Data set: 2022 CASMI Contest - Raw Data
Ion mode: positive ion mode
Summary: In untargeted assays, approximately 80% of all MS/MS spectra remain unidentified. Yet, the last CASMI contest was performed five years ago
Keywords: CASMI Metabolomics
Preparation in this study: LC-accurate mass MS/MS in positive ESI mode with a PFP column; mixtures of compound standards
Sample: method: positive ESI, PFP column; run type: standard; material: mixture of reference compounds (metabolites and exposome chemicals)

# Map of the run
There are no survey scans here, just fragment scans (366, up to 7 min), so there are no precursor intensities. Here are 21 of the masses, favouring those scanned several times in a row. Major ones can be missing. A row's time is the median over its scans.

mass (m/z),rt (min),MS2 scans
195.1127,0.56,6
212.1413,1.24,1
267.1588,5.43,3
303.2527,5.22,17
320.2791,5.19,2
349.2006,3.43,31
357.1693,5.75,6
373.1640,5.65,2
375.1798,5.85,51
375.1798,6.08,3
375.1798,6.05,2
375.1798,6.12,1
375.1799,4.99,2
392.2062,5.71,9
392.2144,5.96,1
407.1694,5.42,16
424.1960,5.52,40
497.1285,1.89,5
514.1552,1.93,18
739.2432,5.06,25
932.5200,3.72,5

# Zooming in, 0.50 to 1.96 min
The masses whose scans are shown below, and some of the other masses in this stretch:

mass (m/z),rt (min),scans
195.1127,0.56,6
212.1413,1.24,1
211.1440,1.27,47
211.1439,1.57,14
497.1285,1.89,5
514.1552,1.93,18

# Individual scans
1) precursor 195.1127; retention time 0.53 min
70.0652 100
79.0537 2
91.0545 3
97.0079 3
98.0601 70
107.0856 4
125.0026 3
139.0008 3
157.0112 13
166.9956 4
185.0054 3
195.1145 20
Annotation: The ion is C10H15N2O2+.
Peak assignments: 195.1145: precursor | 98.0601: C5H8NO+ | 70.0652: C4H8N+

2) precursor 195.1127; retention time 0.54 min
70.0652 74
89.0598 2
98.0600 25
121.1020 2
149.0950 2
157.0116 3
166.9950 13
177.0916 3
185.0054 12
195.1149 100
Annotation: Candidate ion formulas, none certain: C10H15N2O2+, score 0.55. Assuming C10H15N2O2+: assigned product ions: 98.0600 C5H8NO+, 70.0652 C4H8N+.

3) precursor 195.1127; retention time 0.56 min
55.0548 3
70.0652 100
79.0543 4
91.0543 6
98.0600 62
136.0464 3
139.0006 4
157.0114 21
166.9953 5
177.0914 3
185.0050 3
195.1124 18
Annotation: The ion is C10H15N2O2+.
Peak assignments: 195.1124: precursor | 98.0600: C5H8NO+ | 91.0543: C7H7+ | 70.0652: C4H8N+

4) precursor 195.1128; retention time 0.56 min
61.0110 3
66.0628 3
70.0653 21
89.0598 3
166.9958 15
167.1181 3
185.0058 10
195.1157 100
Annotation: Mass differences fit CO to 167.1181. Low-mass fragments fit 167.1181 C9H15N2O+, 89.0598 C4H9O2+, 70.0653 C4H8N+. Commonly read as 70.0653 (proline immonium), though other structures fit.

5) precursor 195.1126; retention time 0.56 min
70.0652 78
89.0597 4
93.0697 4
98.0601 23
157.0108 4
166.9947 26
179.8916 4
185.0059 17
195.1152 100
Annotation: Low-mass fragments fit 98.0601 C5H8NO+, 89.0597 C4H9O2+, 70.0652 C4H8N+. Commonly read as 70.0652 (proline immonium), though other structures fit.

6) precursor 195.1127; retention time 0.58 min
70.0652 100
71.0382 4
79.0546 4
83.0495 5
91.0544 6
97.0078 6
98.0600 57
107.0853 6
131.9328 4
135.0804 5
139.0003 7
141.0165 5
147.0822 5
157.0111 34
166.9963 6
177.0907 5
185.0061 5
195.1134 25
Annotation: The ion is C10H15N2O2+. Likely class: Carboxylic acids and derivatives.
Peak assignments: 195.1134: precursor | 135.0804: C9H11O+ | 107.0853: C8H11+ | 98.0600: C5H8NO+ | 91.0544: C7H7+ | 83.0495: C5H7O+ | 79.0546: C6H7+ | 70.0652: C4H8N+

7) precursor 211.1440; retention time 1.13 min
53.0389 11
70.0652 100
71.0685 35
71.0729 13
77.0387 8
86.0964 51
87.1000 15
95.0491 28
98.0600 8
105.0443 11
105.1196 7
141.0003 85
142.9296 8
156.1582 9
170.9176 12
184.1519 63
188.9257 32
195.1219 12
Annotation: The ion is C11H19N2O2+. Much of the strong signal is not assigned to this ion.

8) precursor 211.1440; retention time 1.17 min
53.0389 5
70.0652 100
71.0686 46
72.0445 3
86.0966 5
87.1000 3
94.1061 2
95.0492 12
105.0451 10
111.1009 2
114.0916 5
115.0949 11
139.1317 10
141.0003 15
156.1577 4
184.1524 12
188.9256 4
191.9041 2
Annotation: Tentatively Cyclo(proline-leucine), CC(C)CC1NC(=O)C2CCCN2C1=O or a related isomer (C11H18N2O2, [M+H]+). Likely class: Carboxylic acids and derivatives.
Peak assignments: 114.0916: C6H12NO+ | 105.0451: C6H5N2+ | 95.0492: C6H7O+ | 86.0966: C5H12N+ | 70.0652: C4H8N+ | 53.0389: C4H5+

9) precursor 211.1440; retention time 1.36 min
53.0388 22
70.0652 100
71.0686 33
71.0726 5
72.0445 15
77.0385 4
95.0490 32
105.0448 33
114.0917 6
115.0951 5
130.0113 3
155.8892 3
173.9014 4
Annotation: The ion is C11H19N2O2+.
Peak assignments: 114.0917: C6H12NO+ | 105.0448: C6H5N2+ | 95.0490: C6H7O+ | 72.0445: C3H6NO+ | 70.0652: C4H8N+ | 53.0388: C4H5+

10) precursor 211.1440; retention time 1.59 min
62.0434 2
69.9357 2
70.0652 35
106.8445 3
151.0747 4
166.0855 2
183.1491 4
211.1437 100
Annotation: Tentatively Cyclo(proline-leucine), CC(C)CC1NC(=O)C2CCCN2C1=O or a related isomer (C11H18N2O2, [M+H]+). Likely class: Carboxylic acids and derivatives.
Peak assignments: 211.1437: precursor | 183.1491: C10H19N2O+ | 166.0855: C9H12NO2+ | 151.0747: C9H11O2+ | 70.0652: C4H8N+

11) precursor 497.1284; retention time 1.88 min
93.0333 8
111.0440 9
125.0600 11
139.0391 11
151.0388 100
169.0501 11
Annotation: The ion is C22H25O13+. Likely class: Tannins.
Peak assignments: 169.0501: C8H9O4+ | 151.0388: C8H7O3+ | 139.0391: C7H7O3+ | 125.0600: C7H9O2+ | 111.0440: C6H7O2+ | 93.0333: C6H5O+

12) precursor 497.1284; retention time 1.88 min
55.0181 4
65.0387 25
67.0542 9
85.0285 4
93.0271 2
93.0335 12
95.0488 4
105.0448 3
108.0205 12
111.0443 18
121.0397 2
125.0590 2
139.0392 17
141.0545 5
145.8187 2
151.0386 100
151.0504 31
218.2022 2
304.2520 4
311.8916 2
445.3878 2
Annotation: C22H25O13+; most likely C22H24O13 as [M+H]+. No structure assigned. Likely class: Tannins.
Peak assignments: 151.0386: C8H7O3+ | 141.0545: C7H9O3+ | 139.0392: C7H7O3+ | 111.0443: C6H7O2+ | 108.0205: C6H4O2+• | 93.0335: C6H5O+ | 67.0542: C5H7+ | 65.0387: C5H5+

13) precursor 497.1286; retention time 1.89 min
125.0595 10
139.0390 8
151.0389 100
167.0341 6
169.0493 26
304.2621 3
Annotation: The ion is C22H25O13+. Likely class: Tannins.
Peak assignments: 169.0493: C8H9O4+ | 167.0341: C8H7O4+ | 151.0389: C8H7O3+ | 139.0390: C7H7O3+ | 125.0595: C7H9O2+

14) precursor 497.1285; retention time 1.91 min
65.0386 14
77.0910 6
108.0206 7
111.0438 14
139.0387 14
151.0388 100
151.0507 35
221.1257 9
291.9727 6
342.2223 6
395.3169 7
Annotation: C22H25O13+; most likely C22H24O13 as [M+H]+. No structure assigned. Likely class: Tannins.
Peak assignments: 151.0388: C8H7O3+ | 139.0387: C7H7O3+ | 111.0438: C6H7O2+ | 65.0386: C5H5+

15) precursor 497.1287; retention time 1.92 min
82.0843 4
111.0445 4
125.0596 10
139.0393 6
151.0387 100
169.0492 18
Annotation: The ion is C22H25O13+. Likely class: Tannins.
Peak assignments: 169.0492: C8H9O4+ | 151.0387: C8H7O3+ | 139.0393: C7H7O3+ | 125.0596: C7H9O2+ | 111.0445: C6H7O2+

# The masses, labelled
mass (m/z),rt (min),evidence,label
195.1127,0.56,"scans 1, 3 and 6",C10H15N2O2+
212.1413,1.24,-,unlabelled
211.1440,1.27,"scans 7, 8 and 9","tentatively Cyclo(proline-leucine) or an isomer, C11H18N2O2 [M+H]+"
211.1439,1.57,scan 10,"tentatively Cyclo(proline-leucine) or an isomer, C11H18N2O2 [M+H]+"
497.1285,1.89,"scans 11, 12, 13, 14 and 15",probably C22H24O13 [M+H]+
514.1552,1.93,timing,probably [M+NH4]+ of the molecule that gives 497.1285 (C22H24O13)

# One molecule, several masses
- At 1.89 min, 2 masses probably come from one molecule, C22H24O13: 497.1285 [M+H]+ and 514.1552 [M+NH4]+.